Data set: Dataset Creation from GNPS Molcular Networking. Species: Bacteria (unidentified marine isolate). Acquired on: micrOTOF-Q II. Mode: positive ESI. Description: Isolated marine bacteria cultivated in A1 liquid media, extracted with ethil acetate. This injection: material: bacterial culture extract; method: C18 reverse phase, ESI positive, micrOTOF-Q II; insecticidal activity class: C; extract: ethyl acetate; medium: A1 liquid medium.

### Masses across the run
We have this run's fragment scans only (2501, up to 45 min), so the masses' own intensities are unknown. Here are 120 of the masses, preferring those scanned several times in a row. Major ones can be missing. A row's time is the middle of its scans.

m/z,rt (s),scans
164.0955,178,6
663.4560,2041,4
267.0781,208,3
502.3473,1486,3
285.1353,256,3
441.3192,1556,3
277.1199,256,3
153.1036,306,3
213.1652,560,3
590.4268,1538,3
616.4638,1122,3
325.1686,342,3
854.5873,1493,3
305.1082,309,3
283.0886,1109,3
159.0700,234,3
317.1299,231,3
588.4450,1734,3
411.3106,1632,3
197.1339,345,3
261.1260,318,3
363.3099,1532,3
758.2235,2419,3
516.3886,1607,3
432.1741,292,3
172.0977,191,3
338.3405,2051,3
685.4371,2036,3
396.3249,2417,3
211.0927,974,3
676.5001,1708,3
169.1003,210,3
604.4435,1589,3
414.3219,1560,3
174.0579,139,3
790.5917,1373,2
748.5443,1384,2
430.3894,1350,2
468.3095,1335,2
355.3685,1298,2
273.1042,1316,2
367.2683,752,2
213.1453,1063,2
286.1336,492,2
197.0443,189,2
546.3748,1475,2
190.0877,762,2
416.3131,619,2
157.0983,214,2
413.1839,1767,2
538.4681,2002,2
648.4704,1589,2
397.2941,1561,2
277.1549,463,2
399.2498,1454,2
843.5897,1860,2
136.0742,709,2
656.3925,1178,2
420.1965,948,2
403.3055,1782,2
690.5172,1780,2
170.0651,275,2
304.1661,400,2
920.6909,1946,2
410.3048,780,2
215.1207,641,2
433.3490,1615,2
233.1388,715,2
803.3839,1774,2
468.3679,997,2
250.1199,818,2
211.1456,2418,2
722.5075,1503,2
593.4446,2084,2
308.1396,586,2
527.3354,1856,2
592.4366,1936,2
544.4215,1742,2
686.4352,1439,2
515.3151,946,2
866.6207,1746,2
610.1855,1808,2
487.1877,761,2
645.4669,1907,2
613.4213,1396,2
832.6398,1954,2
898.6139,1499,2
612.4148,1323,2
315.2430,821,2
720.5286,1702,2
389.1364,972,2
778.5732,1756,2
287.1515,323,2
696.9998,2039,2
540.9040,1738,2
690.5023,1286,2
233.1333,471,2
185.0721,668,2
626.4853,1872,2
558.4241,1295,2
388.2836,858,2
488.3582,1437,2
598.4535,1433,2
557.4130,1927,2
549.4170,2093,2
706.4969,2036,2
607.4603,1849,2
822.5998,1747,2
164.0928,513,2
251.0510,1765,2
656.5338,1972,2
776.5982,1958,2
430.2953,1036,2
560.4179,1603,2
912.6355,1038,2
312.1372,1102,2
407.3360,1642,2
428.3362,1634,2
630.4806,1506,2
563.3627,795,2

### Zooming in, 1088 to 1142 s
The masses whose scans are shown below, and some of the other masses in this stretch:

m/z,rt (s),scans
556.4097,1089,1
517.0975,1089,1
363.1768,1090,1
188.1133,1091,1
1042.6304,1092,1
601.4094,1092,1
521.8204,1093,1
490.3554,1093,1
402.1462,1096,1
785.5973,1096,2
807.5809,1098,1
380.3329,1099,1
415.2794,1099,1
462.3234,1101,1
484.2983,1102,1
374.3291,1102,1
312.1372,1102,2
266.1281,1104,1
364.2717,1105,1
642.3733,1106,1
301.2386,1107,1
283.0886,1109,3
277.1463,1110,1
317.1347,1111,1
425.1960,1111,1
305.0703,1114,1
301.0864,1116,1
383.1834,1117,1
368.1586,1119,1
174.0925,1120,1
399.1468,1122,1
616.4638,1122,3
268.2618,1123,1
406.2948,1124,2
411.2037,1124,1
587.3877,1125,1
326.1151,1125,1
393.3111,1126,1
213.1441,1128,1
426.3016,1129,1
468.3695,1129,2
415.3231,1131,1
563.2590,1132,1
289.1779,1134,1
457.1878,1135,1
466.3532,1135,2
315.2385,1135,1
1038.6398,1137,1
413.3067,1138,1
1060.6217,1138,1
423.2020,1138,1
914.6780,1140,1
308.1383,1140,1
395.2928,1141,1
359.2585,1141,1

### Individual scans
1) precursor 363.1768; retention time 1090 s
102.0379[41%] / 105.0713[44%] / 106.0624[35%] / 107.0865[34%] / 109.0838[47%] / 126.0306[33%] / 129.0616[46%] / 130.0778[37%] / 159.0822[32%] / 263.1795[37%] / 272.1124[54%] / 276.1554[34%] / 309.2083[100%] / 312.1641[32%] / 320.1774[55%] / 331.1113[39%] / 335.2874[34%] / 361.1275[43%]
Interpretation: Mass differences fit C3H9NO2 to 272.1124. Fragments with one fitting formula: 107.0865 C8H11+. No confident formula. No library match.

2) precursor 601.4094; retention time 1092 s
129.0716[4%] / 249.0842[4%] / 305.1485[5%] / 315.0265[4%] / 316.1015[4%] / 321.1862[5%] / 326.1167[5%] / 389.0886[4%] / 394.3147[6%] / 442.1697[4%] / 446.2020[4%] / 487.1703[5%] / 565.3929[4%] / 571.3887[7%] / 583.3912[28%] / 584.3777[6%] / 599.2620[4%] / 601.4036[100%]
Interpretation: Mass differences fit NH3 to 584.3777, H2O to 583.3912. No confident formula. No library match.

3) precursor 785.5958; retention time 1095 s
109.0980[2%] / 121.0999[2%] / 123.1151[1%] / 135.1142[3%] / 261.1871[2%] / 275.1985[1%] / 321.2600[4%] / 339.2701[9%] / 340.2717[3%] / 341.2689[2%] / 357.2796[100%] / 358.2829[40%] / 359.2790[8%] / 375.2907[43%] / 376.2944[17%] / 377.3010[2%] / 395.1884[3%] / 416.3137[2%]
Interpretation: Ion formula C48H81O8+; adduct and structure open. Likely class: Steroids and steroid derivatives.
Peak formulas, by exact mass:
- 339.2701 C24H35O+
- 357.2796 C24H37O2+
- 359.2790 C20H39O5+
- 375.2907 C24H39O3+

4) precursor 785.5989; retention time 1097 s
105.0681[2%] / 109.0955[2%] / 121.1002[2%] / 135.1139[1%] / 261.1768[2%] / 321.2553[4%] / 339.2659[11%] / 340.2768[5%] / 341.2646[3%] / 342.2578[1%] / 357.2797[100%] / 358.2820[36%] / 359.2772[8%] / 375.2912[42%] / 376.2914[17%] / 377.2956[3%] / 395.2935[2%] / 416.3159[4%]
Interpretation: Ion formula C48H81O8+; adduct and structure open. Likely class: Steroids and steroid derivatives.
Peak formulas, by exact mass:
- 321.2553 C24H33+
- 339.2659 C24H35O+
- 357.2797 C24H37O2+
- 359.2772 C20H39O5+
- 375.2912 C24H39O3+

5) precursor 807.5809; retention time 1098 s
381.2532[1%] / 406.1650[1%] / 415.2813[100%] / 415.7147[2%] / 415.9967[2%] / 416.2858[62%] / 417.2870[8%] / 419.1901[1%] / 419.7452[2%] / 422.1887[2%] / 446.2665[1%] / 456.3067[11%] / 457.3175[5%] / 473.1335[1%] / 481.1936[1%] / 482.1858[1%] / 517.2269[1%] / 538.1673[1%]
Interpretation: Best ion formula, uncertain: C48H80NaO8+.
Peak formulas, by exact mass:
- 457.3175 C25H45O7+

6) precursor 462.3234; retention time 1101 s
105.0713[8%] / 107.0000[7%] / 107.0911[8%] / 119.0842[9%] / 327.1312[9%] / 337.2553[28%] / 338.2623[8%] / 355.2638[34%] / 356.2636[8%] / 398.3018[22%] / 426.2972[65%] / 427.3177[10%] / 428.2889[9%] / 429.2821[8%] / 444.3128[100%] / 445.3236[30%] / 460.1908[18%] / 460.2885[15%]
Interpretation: Best ion formula, uncertain: C27H44NO5+.
Peak formulas, by exact mass:
- 105.0713 C8H9+
- 119.0842 C9H11+
- 355.2638 C24H35O2+
- 398.3018 C26H40NO2+ loss of CH2O2 + H2O
- 426.2972 C27H40NO3+ loss of 2 H2O
- 444.3128 C27H42NO4+ loss of H2O

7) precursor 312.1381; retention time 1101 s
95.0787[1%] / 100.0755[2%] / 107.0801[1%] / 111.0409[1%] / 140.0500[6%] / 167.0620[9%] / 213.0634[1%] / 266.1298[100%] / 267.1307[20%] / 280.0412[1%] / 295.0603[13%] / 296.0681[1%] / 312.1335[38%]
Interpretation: C17H18N3O3+; most likely C17H17N3O3 as [M+H]+. No structure assigned.
Peak formulas, by exact mass:
- 140.0500 C10H6N+
- 266.1298 C16H16N3O+ loss of CH2O2
- 312.1335 C17H18N3O3+ precursor
Possible structures for C17H17N3O3 [M+H]+ (probability):
- CC(C)C(NC(=O)c1cc2c(cn1)[nH]c1ccccc12)C(=O)O 46%
- not listed 54%

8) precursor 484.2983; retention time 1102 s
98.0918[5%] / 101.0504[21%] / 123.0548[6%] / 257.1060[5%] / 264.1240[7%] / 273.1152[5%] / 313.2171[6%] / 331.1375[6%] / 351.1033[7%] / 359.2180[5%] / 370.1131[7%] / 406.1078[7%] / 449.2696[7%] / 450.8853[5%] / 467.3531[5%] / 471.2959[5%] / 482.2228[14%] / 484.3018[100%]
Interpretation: Best ion formula, uncertain: C27H43NNaO5+. This ion alone may not settle the call.

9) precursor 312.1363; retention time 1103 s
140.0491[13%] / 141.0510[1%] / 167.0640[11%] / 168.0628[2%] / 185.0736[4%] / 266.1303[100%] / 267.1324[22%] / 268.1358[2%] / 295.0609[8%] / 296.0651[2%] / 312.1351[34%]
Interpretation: C17H18N3O3+; most likely C17H17N3O3 as [M+H]+. No structure assigned.
Peak formulas, by exact mass:
- 140.0491 C10H6N+
- 266.1303 C16H16N3O+ loss of CH2O2
- 312.1351 C17H18N3O3+ precursor
Possible structures for C17H17N3O3 [M+H]+ (probability):
- CC(C)C(NC(=O)c1cc2c(cn1)[nH]c1ccccc12)C(=O)O 46%
- not listed 54%

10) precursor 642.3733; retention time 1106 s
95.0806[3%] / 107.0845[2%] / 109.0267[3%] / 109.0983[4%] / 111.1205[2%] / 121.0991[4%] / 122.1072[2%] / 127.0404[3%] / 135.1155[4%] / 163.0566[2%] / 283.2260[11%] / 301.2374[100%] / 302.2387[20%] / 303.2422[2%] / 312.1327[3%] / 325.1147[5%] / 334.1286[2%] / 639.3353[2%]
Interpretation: Best ion formula, uncertain: C29H56NO14+.
Peak formulas, by exact mass:
- 283.2260 C17H31O3+
- 301.2374 C17H33O4+

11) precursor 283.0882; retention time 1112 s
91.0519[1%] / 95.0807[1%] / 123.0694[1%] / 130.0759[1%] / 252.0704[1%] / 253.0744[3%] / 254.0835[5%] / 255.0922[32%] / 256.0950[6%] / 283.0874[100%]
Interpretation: Mass differences fit CO to 255.0922. Ranked ion formulas (unconfirmed): C18H16ClO+, score 0.55. If right, neutral C18H15ClO, [M+H]+. Assuming C18H16ClO+: fragment formulas: 255.0922 C17H16Cl+, 253.0744 C17H14Cl+. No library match.

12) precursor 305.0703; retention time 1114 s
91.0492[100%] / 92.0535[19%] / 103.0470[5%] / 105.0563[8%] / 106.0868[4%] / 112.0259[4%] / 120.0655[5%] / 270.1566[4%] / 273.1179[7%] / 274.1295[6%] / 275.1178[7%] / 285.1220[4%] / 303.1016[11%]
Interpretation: Ranked ion formulas (unconfirmed): C13H13N4O3S+, score 0.43. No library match.

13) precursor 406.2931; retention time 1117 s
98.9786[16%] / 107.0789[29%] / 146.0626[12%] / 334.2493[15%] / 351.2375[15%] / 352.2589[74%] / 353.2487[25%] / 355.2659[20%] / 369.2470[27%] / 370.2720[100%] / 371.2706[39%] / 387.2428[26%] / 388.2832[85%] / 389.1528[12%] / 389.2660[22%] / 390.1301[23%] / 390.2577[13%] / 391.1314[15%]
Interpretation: Best ion formula, uncertain: C24H40NO4+.
Peak formulas, by exact mass:
- 334.2493 C24H32N+
- 353.2487 C24H33O2+ loss of 2 H2O + NH3
- 370.2720 C24H36NO2+ loss of 2 H2O
- 388.2832 C24H38NO3+ loss of H2O
- 389.2660 C24H37O4+ loss of NH3
- 390.2577 C23H36NO4+ loss of CH4
Possible structures for C24H39NO4 [M+H]+ (probability):
- CC(CCC(=O)O)C1CCC2C3C(=NO)CC4CC(O)CCC4(C)C3CCC12C 29%
- CC(CCC(=O)O)C1CCC2C3CCC4CC(O)CCC4(C)C3CC(=O)NC12C 13%
- not listed 58%

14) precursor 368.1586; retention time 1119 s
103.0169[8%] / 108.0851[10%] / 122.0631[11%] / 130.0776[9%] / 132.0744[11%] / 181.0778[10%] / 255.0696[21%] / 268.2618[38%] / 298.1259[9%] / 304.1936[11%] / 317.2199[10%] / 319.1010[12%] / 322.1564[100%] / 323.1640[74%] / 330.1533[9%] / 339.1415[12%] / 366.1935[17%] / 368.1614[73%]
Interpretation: C20H22N3O4+; most likely C20H21N3O4 as [M+H]+. No structure assigned. A better scan would help confirm this.
Peak formulas, by exact mass:
- 132.0744 C4H10N3O2+
- 322.1564 C19H20N3O2+ loss of CH2O2
- 368.1614 C20H22N3O4+ precursor
Possible structures for C20H21N3O4 [M+H]+ (probability):
- Neocitrullamon, NC(CCCN1C(=O)NC(c2ccccc2)(c2ccccc2)C1=O)C(=O)O 31%
- not listed 69%

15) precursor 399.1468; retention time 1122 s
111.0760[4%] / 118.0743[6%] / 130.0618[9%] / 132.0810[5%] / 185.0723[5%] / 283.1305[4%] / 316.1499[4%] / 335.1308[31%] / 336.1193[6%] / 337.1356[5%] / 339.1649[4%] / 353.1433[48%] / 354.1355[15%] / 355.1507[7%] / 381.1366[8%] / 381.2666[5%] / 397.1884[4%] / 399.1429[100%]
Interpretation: Mass differences fit H2O to 381.1366, CH2O2 + H2O to 335.1308. No confident formula. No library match.

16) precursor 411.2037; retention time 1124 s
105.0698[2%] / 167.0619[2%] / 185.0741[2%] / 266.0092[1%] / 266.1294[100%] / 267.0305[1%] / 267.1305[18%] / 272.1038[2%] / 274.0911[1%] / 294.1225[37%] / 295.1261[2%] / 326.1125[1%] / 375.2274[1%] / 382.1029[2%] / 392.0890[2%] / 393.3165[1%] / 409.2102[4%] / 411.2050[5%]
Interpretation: Likely CC(C)C(NC(=O)C(NC(=O)c1cc2c(cn1)[nH]c1ccccc12)C(C)C)C(=O)O or a close isomer (C22H26N4O4, [M+H]+). Likely class: Carboxylic acids and derivatives.
Peak formulas, by exact mass:
- 266.1294 C16H16N3O+
- 294.1225 C17H16N3O2+
- 411.2050 C22H27N4O4+ precursor

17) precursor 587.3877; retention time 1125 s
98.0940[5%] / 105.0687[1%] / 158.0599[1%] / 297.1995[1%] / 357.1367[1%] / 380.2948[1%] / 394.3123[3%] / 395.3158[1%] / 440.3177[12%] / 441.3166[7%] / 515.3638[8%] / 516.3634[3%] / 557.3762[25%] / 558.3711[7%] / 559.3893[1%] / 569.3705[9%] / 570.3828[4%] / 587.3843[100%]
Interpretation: Mass differences fit H2O to 569.3705, CH2O to 557.3762. No confident formula. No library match.

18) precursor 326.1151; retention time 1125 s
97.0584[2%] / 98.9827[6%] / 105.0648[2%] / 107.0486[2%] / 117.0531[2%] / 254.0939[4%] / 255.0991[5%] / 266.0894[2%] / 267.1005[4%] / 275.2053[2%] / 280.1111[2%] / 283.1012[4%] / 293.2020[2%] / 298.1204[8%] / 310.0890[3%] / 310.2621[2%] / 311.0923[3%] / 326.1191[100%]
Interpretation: Mass differences fit CO to 298.1204. Fragments with one fitting formula: 117.0531 C5H9O3+. No confident formula. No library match.

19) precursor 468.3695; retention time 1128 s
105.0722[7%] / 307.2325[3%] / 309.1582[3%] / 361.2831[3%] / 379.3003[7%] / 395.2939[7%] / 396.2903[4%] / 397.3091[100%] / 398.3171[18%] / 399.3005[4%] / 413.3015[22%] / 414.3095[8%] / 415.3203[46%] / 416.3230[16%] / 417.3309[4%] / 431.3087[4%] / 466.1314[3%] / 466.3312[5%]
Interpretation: [M+NH4]+ of C27H46O5; a weak lead is trihydroxycholestanoic acid, CC(CCCC(C)C1CCC2C3C(O)CC4CC(O)CCC4(C)C3CC(O)C12C)C(=O)O or something close to it. Likely class: Steroids and steroid derivatives.
Peak formulas, by exact mass:
- 379.3003 C27H39O+
- 397.3091 C27H41O2+
- 415.3203 C27H43O3+ loss of 2 H2O + NH3

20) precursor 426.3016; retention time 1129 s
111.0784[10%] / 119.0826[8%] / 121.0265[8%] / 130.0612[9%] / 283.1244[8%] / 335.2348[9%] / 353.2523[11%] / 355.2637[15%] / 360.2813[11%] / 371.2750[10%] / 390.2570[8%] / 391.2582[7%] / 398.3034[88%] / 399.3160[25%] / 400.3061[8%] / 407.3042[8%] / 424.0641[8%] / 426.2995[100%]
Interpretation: Best ion formula, uncertain: C27H40NO3+.
Peak formulas, by exact mass:
- 111.0784 C7H11O+
- 121.0265 C7H5O2+
- 335.2348 C24H31O+ loss of C3H9NO2
- 355.2637 C24H35O2+ loss of C3H5NO
- 391.2582 C27H35O2+ loss of H2O + NH3
- 398.3034 C26H40NO2+ loss of CO
- 426.2995 C27H40NO3+ precursor

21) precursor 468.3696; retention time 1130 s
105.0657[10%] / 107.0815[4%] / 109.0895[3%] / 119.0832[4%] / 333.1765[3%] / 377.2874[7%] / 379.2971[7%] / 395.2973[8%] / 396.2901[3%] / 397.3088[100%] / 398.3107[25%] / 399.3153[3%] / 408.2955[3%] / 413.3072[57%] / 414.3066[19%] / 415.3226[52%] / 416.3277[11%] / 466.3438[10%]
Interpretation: Ion formula C27H50NO5+; adduct and structure open. Likely class: Steroids and steroid derivatives.
Peak formulas, by exact mass:
- 119.0832 C9H11+
- 379.2971 C27H39O+
- 397.3088 C27H41O2+
- 415.3226 C27H43O3+ loss of 2 H2O + NH3

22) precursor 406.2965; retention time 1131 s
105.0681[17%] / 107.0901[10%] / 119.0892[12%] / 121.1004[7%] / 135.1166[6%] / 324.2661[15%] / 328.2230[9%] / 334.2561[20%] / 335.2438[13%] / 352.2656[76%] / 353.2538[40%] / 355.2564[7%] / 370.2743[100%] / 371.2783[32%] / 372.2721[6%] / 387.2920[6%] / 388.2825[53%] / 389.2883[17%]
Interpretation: Best ion formula, uncertain: C24H40NO4+. Likely class: Steroids and steroid derivatives.
Peak formulas, by exact mass:
- 105.0681 C8H9+
- 121.1004 C9H13+
- 135.1166 C10H15+
- 324.2661 C23H34N+
- 328.2230 C21H30NO2+
- 352.2656 C24H34NO+ loss of 3 H2O
- 370.2743 C24H36NO2+ loss of 2 H2O
- 388.2825 C24H38NO3+ loss of H2O

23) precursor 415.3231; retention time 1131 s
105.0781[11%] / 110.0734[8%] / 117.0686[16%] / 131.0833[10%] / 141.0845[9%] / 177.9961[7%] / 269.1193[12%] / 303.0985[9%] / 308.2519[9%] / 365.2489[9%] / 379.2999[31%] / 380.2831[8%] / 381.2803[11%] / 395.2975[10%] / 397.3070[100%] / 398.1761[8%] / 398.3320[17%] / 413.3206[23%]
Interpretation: Elutes with scan 19, and together they fit one molecule, C27H46O5, as [M+NH4]+ there and [M+H-2H2O]+ here. So this ion is probably C27H43O3+.
Peak formulas, by exact mass:
- 117.0686 C9H9+
- 131.0833 C10H11+
- 379.2999 C27H39O+ loss of 2 H2O
- 381.2803 C26H37O2+
- 397.3070 C27H41O2+ loss of H2O
Possible structures for C27H42O3 [M+H]+ (probability):
- delta7-Dafachronic acid, CC(CCCC(C)C1CCC2C3=CCC4CC(=O)CCC4(C)C3CCC21C)C(=O)O 14%
- not listed 86%

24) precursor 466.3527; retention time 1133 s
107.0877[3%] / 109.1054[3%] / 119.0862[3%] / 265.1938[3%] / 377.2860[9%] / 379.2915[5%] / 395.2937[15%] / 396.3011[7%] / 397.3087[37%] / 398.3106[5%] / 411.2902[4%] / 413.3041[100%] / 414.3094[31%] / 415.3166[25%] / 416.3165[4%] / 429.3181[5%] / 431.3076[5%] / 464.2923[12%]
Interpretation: C27H48NO5+; most likely C27H44O5 as [M+NH4]+. No structure assigned.
Peak formulas, by exact mass:
- 377.2860 C27H37O+
- 395.2937 C27H39O2+
- 413.3041 C27H41O3+ loss of 2 H2O + NH3

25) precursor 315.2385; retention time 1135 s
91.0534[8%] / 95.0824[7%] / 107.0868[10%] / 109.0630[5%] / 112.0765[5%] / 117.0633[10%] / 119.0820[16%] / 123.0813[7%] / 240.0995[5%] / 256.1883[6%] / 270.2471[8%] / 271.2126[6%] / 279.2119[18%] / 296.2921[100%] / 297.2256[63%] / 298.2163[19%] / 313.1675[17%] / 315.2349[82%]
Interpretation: Mass differences fit H2O to 297.2256. Fragments with one fitting formula: 107.0868 C8H11+. No confident formula. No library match.

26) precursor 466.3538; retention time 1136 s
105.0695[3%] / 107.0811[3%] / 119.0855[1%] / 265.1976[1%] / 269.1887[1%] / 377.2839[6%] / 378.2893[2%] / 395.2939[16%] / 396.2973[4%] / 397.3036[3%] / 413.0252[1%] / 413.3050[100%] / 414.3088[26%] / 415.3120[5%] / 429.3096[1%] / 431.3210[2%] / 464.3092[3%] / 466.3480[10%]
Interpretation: Level 3: related to the [M+NH4]+ ion of ChenoDeoxyCholic acid, CC(CCC(=O)O)C1CCC2C3C(O)CC4CC(O)CCC4(C)C3CCC12C, with +C3H4O (+56.0262 Da). Formula C27H44O5, [M+NH4]+. The formula is firmer than the structure.
Peak formulas, by exact mass:
- 105.0695 C8H9+
- 119.0855 C9H11+
- 377.2839 C27H37O+
- 395.2939 C27H39O2+
- 413.3050 C27H41O3+ loss of 2 H2O + NH3
- 466.3480 C27H48NO5+ precursor

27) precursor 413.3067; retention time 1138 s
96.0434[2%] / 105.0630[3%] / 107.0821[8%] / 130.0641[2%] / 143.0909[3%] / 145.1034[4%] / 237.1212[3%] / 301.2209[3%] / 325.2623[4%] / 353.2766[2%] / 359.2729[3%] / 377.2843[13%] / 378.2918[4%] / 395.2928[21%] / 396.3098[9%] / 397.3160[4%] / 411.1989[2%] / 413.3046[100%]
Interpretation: Best ion formula, uncertain: C27H41O3+.

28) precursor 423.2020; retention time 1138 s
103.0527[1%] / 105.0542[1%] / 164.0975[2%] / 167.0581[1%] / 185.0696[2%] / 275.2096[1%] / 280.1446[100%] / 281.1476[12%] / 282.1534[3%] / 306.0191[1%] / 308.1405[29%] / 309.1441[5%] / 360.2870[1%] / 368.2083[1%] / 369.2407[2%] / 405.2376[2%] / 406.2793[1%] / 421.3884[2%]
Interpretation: C23H27N4O4+; most likely C23H26N4O4 as [M+H]+. No structure assigned. Likely class: Carboxylic acids and derivatives.
Peak formulas, by exact mass:
- 280.1446 C17H18N3O+
- 308.1405 C18H18N3O2+
Possible structures for C23H26N4O4 [M+H]+ (probability):
- CCC(C)C(NC(=O)c1cc2c(cn1)[nH]c1ccccc12)C(=O)N1CCCC1C(=O)O 18%
- CC(C)CC(NC(=O)c1cc2c(cn1)[nH]c1ccccc12)C(=O)N1CCCC1C(=O)O 15%
- not listed 67%

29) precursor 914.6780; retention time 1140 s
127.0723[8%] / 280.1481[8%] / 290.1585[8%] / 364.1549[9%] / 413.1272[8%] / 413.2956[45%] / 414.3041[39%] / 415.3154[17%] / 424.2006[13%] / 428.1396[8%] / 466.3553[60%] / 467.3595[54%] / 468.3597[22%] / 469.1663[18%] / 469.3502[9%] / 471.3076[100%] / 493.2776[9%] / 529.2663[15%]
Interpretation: Elutes with scan 24, and together they fit one molecule, C27H44O5, as [M+NH4]+ there and [2M+NH4]+ here. That would make the ion C54H92NO10+.
Peak formulas, by exact mass:
- 290.1585 C13H24NO6+
- 415.3154 C27H43O3+
- 468.3597 C34H46N+
- 469.3502 C27H49O6+
- 493.2776 C27H41O8+

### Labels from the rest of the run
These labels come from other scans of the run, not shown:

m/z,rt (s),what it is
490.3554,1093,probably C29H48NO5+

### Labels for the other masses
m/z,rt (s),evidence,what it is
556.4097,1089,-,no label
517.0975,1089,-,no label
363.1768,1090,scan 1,no label
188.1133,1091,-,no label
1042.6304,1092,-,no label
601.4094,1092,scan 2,no label
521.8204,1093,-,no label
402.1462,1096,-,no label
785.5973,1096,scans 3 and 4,C48H81O8+
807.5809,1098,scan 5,tentatively C48H80NaO8+
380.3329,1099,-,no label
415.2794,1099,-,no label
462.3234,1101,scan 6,tentatively C27H44NO5+
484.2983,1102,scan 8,tentatively C27H43NNaO5+
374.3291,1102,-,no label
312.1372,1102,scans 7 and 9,probably C17H17N3O3 [M+H]+
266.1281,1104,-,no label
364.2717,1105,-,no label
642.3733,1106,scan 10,tentatively C29H56NO14+
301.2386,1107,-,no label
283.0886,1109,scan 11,no label
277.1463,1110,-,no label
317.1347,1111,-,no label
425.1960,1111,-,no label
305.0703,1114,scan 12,no label
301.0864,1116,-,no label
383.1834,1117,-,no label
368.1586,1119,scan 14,probably C20H21N3O4 [M+H]+
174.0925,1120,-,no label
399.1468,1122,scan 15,no label
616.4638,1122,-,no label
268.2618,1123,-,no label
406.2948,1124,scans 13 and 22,tentatively C24H40NO4+
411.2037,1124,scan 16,"likely CC(C)C(NC(=O)C(NC(=O)c1cc2c(cn1)[nH]c1ccccc12)C(C)C)C(=O)O or an isomer, C22H26N4O4 [M+H]+"
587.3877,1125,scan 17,no label
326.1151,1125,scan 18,no label
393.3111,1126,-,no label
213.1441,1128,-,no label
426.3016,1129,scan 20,tentatively C27H40NO3+
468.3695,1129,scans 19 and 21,"tentatively trihydroxycholestanoic acid or an isomer, C27H46O5 [M+NH4]+"
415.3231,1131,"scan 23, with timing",probably [M+H-2H2O]+ of the molecule that gives 468.3695 (tentatively trihydroxycholestanoic acid or an isomer)
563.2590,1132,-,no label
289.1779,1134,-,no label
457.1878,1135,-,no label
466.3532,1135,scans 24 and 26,probably C27H44O5 [M+NH4]+
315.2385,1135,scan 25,no label
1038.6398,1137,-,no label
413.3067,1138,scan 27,tentatively C27H41O3+
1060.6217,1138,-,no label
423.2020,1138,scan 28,probably C23H26N4O4 [M+H]+
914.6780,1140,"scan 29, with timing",probably [2M+NH4]+ of the molecule that gives 466.3532 (C27H44O5)
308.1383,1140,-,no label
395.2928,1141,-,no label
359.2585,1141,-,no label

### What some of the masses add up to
- At 1129 s, 2 masses probably come from one molecule, tentatively trihydroxycholestanoic acid or an isomer (C27H46O5): 468.3695 [M+NH4]+ and 415.3231 [M+H-2H2O]+.
- At 1135 s, 2 masses probably come from one molecule, C27H44O5: 466.3532 [M+NH4]+ and 914.6780 [2M+NH4]+.